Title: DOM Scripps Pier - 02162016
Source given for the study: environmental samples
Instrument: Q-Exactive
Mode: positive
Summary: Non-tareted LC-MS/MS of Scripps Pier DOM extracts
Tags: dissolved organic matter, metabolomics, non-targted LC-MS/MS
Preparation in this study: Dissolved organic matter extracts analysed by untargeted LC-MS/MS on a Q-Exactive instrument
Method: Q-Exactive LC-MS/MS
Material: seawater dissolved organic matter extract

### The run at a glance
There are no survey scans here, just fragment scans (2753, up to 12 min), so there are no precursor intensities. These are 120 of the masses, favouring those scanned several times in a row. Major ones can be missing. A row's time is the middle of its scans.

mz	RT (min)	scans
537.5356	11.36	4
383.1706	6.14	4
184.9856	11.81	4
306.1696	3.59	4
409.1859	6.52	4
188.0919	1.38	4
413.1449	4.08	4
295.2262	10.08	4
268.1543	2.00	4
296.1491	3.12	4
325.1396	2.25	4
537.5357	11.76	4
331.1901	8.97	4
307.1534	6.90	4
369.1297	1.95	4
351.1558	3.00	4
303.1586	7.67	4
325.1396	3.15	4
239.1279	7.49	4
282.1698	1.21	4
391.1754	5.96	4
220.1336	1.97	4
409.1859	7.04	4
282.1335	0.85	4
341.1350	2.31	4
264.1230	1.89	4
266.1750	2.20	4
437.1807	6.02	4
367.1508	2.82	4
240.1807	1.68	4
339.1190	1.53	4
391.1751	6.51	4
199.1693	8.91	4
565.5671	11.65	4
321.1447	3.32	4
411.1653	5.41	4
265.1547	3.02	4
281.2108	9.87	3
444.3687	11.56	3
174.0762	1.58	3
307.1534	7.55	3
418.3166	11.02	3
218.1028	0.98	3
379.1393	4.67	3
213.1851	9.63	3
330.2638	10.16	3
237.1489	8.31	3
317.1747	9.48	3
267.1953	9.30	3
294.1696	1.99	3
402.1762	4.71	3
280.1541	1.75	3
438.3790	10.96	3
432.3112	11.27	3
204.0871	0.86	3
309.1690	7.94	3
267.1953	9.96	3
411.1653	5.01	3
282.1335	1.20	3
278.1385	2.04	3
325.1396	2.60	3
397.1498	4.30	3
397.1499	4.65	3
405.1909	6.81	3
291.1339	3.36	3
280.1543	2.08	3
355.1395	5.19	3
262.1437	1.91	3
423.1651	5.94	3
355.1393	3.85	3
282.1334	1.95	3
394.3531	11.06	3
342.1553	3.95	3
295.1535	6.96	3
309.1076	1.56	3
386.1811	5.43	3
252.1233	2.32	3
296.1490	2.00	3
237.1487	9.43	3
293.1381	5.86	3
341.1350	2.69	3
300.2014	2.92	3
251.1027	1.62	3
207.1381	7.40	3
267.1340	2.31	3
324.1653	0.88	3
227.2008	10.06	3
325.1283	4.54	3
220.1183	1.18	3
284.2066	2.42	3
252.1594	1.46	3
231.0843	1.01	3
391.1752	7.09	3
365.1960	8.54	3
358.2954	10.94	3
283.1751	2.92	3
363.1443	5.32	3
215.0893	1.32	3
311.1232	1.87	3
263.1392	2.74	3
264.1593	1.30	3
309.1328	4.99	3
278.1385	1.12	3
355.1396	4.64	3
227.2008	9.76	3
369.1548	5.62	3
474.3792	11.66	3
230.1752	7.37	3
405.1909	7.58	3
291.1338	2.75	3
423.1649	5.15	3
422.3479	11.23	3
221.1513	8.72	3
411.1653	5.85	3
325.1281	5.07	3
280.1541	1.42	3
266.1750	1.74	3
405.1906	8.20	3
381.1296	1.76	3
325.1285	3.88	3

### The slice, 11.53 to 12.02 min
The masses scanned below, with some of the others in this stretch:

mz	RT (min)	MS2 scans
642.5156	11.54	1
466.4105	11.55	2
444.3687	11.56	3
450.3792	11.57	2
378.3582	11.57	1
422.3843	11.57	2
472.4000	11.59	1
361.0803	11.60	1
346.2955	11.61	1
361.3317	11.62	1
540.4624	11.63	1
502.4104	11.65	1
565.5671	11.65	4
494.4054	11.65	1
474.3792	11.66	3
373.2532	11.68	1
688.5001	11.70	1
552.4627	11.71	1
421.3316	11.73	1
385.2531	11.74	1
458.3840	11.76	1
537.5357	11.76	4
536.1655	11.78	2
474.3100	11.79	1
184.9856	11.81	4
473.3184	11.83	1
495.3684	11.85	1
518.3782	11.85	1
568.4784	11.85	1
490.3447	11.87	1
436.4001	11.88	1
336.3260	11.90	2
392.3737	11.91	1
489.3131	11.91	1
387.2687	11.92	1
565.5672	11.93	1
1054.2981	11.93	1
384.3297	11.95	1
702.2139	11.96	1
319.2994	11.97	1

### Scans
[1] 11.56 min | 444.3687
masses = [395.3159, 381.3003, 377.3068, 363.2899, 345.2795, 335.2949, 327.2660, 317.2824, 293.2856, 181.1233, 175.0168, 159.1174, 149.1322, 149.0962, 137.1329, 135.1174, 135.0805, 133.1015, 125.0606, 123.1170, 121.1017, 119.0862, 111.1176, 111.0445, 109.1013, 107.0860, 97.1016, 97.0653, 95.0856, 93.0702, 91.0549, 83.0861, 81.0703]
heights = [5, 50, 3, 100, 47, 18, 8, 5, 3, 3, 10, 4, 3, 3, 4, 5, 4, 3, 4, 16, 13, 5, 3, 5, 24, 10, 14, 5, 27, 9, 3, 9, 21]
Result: Composition C25H50NO5+; not identified further.
Annotated peaks: 395.3159 C24H43O4+; 381.3003 C23H41O4+; 363.2899 C23H39O3+; 345.2795 C23H37O2+; 335.2949 C22H39O2+; 137.1329 C10H17+; 135.1174 C10H15+; 135.0805 C9H11O+; 125.0606 C7H9O2+; 123.1170 C9H15+; 121.1017 C9H13+; 119.0862 C9H11+; 111.0445 C6H7O2+; 109.1013 C8H13+; 107.0860 C8H11+; 97.1016 C7H13+; 97.0653 C6H9O+; 95.0856 C7H11+; 93.0702 C7H9+; 83.0861 C6H11+; 81.0703 C6H9+

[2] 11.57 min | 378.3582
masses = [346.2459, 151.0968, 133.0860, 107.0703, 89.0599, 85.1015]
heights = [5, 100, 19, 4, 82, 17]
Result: [M+NH4]+ of C21H44O4; a weak lead is 2-[2-(2-pentadecoxyethoxy)ethoxy]ethanol, CCCCCCCCCCCCCCCOCCOCCOCCO or something close to it. Likely class: Organooxygen compounds.
Annotated peaks: 151.0968 C6H15O4+; 85.1015 C6H13+

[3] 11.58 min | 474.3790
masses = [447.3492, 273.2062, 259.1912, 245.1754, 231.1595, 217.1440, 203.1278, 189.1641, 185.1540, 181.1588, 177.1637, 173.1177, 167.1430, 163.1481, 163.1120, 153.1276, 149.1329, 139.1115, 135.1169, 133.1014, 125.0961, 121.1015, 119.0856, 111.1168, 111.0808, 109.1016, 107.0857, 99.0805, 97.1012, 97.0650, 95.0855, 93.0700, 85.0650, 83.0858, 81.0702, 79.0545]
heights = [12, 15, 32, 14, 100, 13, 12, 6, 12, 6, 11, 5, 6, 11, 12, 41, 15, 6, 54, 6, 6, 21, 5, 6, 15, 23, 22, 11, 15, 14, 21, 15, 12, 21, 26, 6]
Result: Likely formula C26H48O6 ([M+NH4]+, ion C26H52NO6+).
Annotated peaks: 273.2062 C15H29O4+; 259.1912 C14H27O4+; 245.1754 C13H25O4+; 231.1595 C12H23O4+; 217.1440 C11H21O4+; 203.1278 C10H19O4+; 189.1641 C14H21+; 185.1540 C11H21O2+; 181.1588 C12H21O+; 177.1637 C13H21+; 173.1177 C9H17O3+; 167.1430 C11H19O+; 163.1481 C12H19+; 163.1120 C11H15O+; 153.1276 C10H17O+; 149.1329 C11H17+; 139.1115 C9H15O+; 135.1169 C10H15+; 133.1014 C10H13+; 125.0961 C8H13O+; 121.1015 C9H13+; 119.0856 C9H11+; 111.1168 C8H15+; 111.0808 C7H11O+; 109.1016 C8H13+; 107.0857 C8H11+; 99.0805 C6H11O+; 97.1012 C7H13+; 97.0650 C6H9O+; 95.0855 C7H11+; 93.0700 C7H9+; 85.0650 C5H9O+; 83.0858 C6H11+; 81.0702 C6H9+; 79.0545 C6H7+

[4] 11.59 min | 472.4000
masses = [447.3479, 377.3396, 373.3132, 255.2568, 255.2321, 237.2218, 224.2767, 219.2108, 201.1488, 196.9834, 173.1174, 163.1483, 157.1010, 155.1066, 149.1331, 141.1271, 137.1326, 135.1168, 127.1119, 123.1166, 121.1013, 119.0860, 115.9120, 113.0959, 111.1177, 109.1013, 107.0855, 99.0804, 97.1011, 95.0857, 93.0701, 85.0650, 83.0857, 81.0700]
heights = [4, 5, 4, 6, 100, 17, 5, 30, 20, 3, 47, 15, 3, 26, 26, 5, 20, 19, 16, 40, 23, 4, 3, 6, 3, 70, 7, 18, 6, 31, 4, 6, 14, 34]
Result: Composition C27H54NO5+; not identified further.
Annotated peaks: 255.2321 C16H31O2+; 237.2218 C16H29O+; 219.2108 C16H27+; 201.1488 C11H21O3+; 173.1174 C9H17O3+; 163.1483 C12H19+; 155.1066 C9H15O2+; 149.1331 C11H17+; 141.1271 C9H17O+; 137.1326 C10H17+; 135.1168 C10H15+; 127.1119 C8H15O+; 123.1166 C9H15+; 121.1013 C9H13+; 119.0860 C9H11+; 113.0959 C7H13O+; 109.1013 C8H13+; 107.0855 C8H11+; 99.0804 C6H11O+; 97.1011 C7H13+; 95.0857 C7H11+; 85.0650 C5H9O+; 83.0857 C6H11+; 81.0700 C6H9+

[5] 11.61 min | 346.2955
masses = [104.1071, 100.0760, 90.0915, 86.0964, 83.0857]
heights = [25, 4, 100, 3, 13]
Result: Composition C19H40NO4+; not identified further.
Annotated peaks: 104.1071 C5H14NO+; 100.0760 C5H10NO+; 90.0915 C4H12NO+; 83.0857 C6H11+

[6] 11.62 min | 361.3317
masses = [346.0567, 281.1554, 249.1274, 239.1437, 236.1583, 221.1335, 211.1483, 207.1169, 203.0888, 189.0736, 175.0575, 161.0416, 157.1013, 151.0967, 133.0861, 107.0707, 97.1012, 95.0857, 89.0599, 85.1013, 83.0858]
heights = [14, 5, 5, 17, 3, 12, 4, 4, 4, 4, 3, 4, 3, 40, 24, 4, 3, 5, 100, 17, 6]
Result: Appears at about the same time as scan 2, and together they fit one molecule, C21H44O4, as [M+NH4]+ there and [M+H]+ here. The ion is then C21H45O4+.
Chance of each structure for C21H44O4 [M+H]+: 2-[2-(2-pentadecoxyethoxy)ethoxy]ethanol, CCCCCCCCCCCCCCCOCCOCCOCCO (0.47); something else (0.53)
Annotated peaks: 151.0967 C6H15O4+; 95.0857 C7H11+; 85.1013 C6H13+; 83.0858 C6H11+

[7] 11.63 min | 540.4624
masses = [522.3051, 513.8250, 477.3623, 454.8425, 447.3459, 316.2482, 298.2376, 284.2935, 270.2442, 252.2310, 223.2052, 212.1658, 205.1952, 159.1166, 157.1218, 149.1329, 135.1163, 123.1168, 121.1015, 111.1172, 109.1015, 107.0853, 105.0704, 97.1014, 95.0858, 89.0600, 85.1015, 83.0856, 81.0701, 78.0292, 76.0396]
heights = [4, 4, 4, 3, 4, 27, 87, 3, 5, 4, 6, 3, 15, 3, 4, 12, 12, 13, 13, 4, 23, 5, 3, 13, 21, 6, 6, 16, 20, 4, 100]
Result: Composition C32H62NO5+; not identified further.
Annotated peaks: 316.2482 C17H34NO4+; 298.2376 C17H32NO3+; 270.2442 C16H32NO2+; 223.2052 C15H27O+; 205.1952 C15H25+; 157.1218 C9H17O2+; 149.1329 C11H17+; 135.1163 C10H15+; 123.1168 C9H15+; 121.1015 C9H13+; 109.1015 C8H13+; 107.0853 C8H11+; 97.1014 C7H13+; 95.0858 C7H11+; 85.1015 C6H13+; 83.0856 C6H11+; 81.0701 C6H9+; 76.0396 C2H6NO2+

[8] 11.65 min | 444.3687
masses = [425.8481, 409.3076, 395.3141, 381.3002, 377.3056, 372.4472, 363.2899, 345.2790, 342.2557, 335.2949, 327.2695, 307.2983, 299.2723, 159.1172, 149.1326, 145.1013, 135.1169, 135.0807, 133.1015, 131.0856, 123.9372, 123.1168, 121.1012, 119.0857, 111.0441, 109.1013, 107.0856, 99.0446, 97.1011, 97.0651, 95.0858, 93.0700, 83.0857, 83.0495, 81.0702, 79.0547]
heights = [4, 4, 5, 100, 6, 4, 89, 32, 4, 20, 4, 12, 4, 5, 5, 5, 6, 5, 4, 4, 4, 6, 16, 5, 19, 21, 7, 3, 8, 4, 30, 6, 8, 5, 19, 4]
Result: Composition C25H50NO5+; not identified further.
Annotated peaks: 381.3002 C23H41O4+; 377.3056 C24H41O3+; 363.2899 C23H39O3+; 345.2790 C23H37O2+; 335.2949 C22H39O2+; 159.1172 C12H15+; 149.1326 C11H17+; 145.1013 C11H13+; 135.1169 C10H15+; 135.0807 C9H11O+; 133.1015 C10H13+; 131.0856 C10H11+; 123.1168 C9H15+; 121.1012 C9H13+; 119.0857 C9H11+; 111.0441 C6H7O2+; 109.1013 C8H13+; 107.0856 C8H11+; 97.1011 C7H13+; 95.0858 C7H11+; 93.0700 C7H9+; 83.0857 C6H11+; 83.0495 C5H7O+; 81.0702 C6H9+

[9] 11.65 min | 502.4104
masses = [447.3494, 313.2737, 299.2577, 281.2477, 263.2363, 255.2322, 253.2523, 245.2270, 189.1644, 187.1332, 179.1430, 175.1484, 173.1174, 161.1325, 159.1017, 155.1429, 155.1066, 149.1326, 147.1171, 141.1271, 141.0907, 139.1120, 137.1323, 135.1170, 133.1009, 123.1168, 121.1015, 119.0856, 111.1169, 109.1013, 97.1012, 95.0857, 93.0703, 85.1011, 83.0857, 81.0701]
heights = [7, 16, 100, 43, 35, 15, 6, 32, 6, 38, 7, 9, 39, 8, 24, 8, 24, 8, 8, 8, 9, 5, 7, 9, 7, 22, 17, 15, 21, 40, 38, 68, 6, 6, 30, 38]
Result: Likely formula C28H52O6 ([M+NH4]+, ion C28H56NO6+).
Annotated peaks: 313.2737 C19H37O3+; 299.2577 C18H35O3+; 281.2477 C18H33O2+; 263.2363 C18H31O+; 255.2322 C16H31O2+; 253.2523 C17H33O+; 245.2270 C18H29+; 189.1644 C14H21+; 187.1332 C10H19O3+; 179.1430 C12H19O+; 175.1484 C13H19+; 173.1174 C9H17O3+; 161.1325 C12H17+; 159.1017 C8H15O3+; 155.1429 C10H19O+; 155.1066 C9H15O2+; 149.1326 C11H17+; 147.1171 C11H15+; 141.1271 C9H17O+; 141.0907 C8H13O2+; 139.1120 C9H15O+; 137.1323 C10H17+; 135.1170 C10H15+; 133.1009 C10H13+; 123.1168 C9H15+; 121.1015 C9H13+; 119.0856 C9H11+; 111.1169 C8H15+; 109.1013 C8H13+; 97.1012 C7H13+; 95.0857 C7H11+; 93.0703 C7H9+; 85.1011 C6H13+; 83.0857 C6H11+; 81.0701 C6H9+

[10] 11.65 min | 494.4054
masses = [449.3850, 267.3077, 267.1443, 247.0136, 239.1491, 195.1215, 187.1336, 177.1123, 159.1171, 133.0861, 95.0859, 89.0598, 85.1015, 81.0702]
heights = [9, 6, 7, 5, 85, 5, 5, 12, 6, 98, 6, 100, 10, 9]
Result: Likely formula C26H52O7 ([M+NH4]+, ion C26H56NO7+).
Annotated peaks: 449.3850 C25H53O6+; 267.1443 C11H23O7+; 239.1491 C10H23O6+; 187.1336 C10H19O3+; 159.1171 C12H15+; 95.0859 C7H11+; 85.1015 C6H13+; 81.0702 C6H9+

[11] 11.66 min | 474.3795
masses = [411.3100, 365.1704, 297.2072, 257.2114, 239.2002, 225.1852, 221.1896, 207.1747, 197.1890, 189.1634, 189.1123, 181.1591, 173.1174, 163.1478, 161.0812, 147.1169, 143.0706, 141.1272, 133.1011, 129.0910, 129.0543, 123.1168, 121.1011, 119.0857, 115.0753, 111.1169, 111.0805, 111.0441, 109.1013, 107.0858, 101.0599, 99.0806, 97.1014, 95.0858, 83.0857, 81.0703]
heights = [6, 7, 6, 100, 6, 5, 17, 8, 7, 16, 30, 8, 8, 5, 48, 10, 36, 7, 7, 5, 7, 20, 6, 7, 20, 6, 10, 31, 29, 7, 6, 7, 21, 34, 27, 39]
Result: Best ion formula, uncertain: C26H52NO6+.
Annotated peaks: 411.3100 C24H43O5+; 257.2114 C15H29O3+; 239.2002 C15H27O2+; 225.1852 C14H25O2+; 221.1896 C15H25O+; 207.1747 C14H23O+; 189.1634 C14H21+; 189.1123 C9H17O4+; 181.1591 C12H21O+; 173.1174 C9H17O3+; 163.1478 C12H19+; 161.0812 C7H13O4+; 147.1169 C11H15+; 143.0706 C7H11O3+; 141.1272 C9H17O+; 133.1011 C10H13+; 129.0910 C7H13O2+; 129.0543 C6H9O3+; 123.1168 C9H15+; 121.1011 C9H13+; 119.0857 C9H11+; 115.0753 C6H11O2+; 111.1169 C8H15+; 111.0805 C7H11O+; 111.0441 C6H7O2+; 109.1013 C8H13+; 107.0858 C8H11+; 101.0599 C5H9O2+; 99.0806 C6H11O+; 97.1014 C7H13+; 95.0858 C7H11+; 83.0857 C6H11+; 81.0703 C6H9+

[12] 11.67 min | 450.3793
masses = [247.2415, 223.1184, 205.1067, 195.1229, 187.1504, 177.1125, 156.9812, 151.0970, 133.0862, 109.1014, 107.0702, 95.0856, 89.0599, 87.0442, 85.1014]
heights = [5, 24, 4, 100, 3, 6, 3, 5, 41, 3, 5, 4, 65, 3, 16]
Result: Likely formula C24H48O6 ([M+NH4]+, ion C24H52NO6+).
Annotated peaks: 247.2415 C18H31+; 223.1184 C9H19O6+; 205.1067 C9H17O5+; 195.1229 C8H19O5+; 151.0970 C6H15O4+; 107.0702 C4H11O3+; 95.0856 C7H11+; 85.1014 C6H13+

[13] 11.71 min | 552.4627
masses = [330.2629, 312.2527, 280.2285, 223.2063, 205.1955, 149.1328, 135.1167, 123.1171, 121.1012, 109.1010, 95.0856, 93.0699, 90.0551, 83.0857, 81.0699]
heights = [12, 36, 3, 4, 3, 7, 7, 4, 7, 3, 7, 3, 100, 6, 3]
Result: Composition C33H62NO5+; not identified further.
Annotated peaks: 330.2629 C18H36NO4+; 312.2527 C18H34NO3+; 149.1328 C11H17+; 135.1167 C10H15+; 121.1012 C9H13+; 95.0856 C7H11+; 90.0551 C3H8NO2+; 83.0857 C6H11+

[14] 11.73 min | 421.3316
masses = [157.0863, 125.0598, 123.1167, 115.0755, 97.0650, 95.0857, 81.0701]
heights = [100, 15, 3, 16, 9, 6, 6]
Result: Composition C26H45O4+; not identified further.
Annotated peaks: 157.0863 C8H13O3+; 125.0598 C7H9O2+; 115.0755 C6H11O2+; 97.0650 C6H9O+; 95.0857 C7H11+; 81.0701 C6H9+

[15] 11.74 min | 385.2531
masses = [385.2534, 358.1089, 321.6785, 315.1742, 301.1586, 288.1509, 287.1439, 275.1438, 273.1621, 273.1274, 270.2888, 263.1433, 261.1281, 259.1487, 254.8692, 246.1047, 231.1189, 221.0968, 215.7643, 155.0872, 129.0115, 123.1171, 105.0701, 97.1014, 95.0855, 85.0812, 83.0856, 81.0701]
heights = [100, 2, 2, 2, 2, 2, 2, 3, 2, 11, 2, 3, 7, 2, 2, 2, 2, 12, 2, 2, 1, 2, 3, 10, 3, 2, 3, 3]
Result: Candidate ion formulas, none certain: C28H33O+, score 0.85. If C28H33O+: fragments: 315.1742 C23H23O+, 301.1586 C22H21O+, 287.1439 C21H19O+, 275.1438 C20H19O+, 273.1274 C20H17O+, 263.1433 C19H19O+, 261.1281 C19H17O+, 259.1487 C20H19+, 221.0968 C16H13O+, 123.1171 C9H15+, 105.0701 C8H9+, 97.1014 C7H13+, 95.0855 C7H11+, 83.0856 C6H11+, 81.0701 C6H9+. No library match.

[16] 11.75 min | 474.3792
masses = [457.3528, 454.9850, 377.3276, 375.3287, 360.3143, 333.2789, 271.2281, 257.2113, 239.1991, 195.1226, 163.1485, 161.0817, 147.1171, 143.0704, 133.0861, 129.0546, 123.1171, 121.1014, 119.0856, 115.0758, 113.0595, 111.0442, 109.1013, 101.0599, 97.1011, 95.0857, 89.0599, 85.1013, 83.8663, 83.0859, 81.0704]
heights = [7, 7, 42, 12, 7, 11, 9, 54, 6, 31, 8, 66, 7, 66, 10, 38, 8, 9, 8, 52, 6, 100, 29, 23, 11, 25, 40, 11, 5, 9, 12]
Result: Best ion formula, uncertain: C26H52NO6+.
Annotated peaks: 457.3528 C26H49O6+; 377.3276 C21H45O5+; 271.2281 C16H31O3+; 257.2113 C15H29O3+; 195.1226 C8H19O5+; 163.1485 C12H19+; 161.0817 C7H13O4+; 147.1171 C11H15+; 143.0704 C7H11O3+; 129.0546 C6H9O3+; 123.1171 C9H15+; 121.1014 C9H13+; 119.0856 C9H11+; 115.0758 C6H11O2+; 113.0595 C6H9O2+; 111.0442 C6H7O2+; 109.1013 C8H13+; 101.0599 C5H9O2+; 97.1011 C7H13+; 95.0857 C7H11+; 85.1013 C6H13+; 83.0859 C6H11+; 81.0704 C6H9+

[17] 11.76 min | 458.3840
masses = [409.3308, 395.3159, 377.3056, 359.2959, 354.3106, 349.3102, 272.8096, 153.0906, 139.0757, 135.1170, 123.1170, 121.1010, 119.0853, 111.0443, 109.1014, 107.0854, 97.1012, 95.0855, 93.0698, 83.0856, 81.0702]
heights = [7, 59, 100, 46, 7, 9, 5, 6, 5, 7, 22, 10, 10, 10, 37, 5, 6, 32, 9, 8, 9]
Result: Composition C26H52NO5+; not identified further.
Annotated peaks: 409.3308 C25H45O4+; 395.3159 C24H43O4+; 377.3056 C24H41O3+; 359.2959 C24H39O2+; 349.3102 C23H41O2+; 153.0906 C9H13O2+; 139.0757 C8H11O2+; 135.1170 C10H15+; 123.1170 C9H15+; 121.1010 C9H13+; 119.0853 C9H11+; 111.0443 C6H7O2+; 109.1014 C8H13+; 107.0854 C8H11+; 97.1012 C7H13+; 95.0855 C7H11+; 93.0698 C7H9+; 83.0856 C6H11+; 81.0702 C6H9+

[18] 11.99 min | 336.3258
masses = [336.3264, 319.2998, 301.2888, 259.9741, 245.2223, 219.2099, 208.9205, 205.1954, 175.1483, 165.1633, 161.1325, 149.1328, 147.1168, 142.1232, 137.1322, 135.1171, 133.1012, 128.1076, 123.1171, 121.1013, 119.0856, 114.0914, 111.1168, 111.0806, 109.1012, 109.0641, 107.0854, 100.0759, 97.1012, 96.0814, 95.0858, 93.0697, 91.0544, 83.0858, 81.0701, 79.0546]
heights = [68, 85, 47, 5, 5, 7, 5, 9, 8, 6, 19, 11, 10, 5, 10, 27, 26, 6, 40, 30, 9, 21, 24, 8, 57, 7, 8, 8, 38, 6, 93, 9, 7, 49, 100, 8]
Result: Composition C22H42NO+; not identified further.
Annotated peaks: 336.3264 precursor; 319.2998 C22H39O+; 301.2888 C22H37+; 205.1954 C15H25+; 175.1483 C13H19+; 165.1633 C12H21+; 161.1325 C12H17+; 149.1328 C11H17+; 147.1168 C11H15+; 142.1232 C8H16NO+; 137.1322 C10H17+; 135.1171 C10H15+; 133.1012 C10H13+; 128.1076 C7H14NO+; 123.1171 C9H15+; 121.1013 C9H13+; 119.0856 C9H11+; 114.0914 C6H12NO+; 111.1168 C8H15+; 111.0806 C7H11O+; 109.1012 C8H13+; 109.0641 C7H9O+; 107.0854 C8H11+; 100.0759 C5H10NO+; 97.1012 C7H13+; 96.0814 C6H10N+; 95.0858 C7H11+; 93.0697 C7H9+; 91.0544 C7H7+; 83.0858 C6H11+; 81.0701 C6H9+; 79.0546 C6H7+

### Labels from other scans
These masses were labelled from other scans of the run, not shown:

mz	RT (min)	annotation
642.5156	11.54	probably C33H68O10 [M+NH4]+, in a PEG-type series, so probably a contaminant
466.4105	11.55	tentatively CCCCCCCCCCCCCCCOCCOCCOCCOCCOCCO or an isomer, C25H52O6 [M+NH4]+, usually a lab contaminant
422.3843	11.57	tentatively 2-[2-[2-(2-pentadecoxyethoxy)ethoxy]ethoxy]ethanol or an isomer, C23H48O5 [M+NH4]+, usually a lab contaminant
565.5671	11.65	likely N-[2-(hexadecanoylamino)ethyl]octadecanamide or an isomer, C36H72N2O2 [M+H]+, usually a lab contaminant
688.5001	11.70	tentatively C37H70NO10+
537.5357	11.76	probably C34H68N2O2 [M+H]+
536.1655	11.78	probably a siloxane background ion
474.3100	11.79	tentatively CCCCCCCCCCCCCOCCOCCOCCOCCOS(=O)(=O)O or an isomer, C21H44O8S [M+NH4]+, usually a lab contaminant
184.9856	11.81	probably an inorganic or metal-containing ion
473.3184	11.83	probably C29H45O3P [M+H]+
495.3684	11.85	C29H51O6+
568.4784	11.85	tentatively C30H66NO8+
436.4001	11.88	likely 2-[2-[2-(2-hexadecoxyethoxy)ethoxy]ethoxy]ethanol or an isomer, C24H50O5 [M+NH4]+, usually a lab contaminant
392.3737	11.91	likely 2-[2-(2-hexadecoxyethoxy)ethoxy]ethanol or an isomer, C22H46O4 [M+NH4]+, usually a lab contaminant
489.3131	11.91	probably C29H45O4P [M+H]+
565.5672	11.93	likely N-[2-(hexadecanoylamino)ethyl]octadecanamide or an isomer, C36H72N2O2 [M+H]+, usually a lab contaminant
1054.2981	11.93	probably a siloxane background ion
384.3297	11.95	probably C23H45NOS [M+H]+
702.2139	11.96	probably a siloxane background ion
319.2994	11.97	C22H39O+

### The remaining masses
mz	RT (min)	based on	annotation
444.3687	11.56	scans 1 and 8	C25H50NO5+
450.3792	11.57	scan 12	probably C24H48O6 [M+NH4]+
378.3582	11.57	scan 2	tentatively 2-[2-(2-pentadecoxyethoxy)ethoxy]ethanol or an isomer, C21H44O4 [M+NH4]+, usually a lab contaminant
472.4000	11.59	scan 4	C27H54NO5+
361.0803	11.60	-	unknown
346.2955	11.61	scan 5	C19H40NO4+
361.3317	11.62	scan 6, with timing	probably [M+H]+ of the molecule that gives 378.3582 (tentatively 2-[2-(2-pentadecoxyethoxy)ethoxy]ethanol or an isomer), usually a lab contaminant
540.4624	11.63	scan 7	C32H62NO5+
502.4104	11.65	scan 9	probably C28H52O6 [M+NH4]+
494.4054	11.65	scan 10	probably C26H52O7 [M+NH4]+
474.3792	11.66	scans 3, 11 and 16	probably C26H48O6 [M+NH4]+
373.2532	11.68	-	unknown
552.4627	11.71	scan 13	C33H62NO5+
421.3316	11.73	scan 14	C26H45O4+
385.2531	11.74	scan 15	unknown
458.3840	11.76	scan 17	C26H52NO5+
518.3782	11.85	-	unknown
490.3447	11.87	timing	probably [M+NH4]+ of the molecule that gives 473.3184 (C29H45O3P)
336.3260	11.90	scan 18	C22H42NO+
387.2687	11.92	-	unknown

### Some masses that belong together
- At 11.57 min, 2 masses probably come from one molecule, tentatively 2-[2-(2-pentadecoxyethoxy)ethoxy]ethanol or an isomer (C21H44O4), usually a lab contaminant: 378.3582 [M+NH4]+ and 361.3317 [M+H]+.
- At 11.83 min, 2 masses probably come from one molecule, C29H45O3P: 473.3184 [M+H]+ and 490.3447 [M+NH4]+.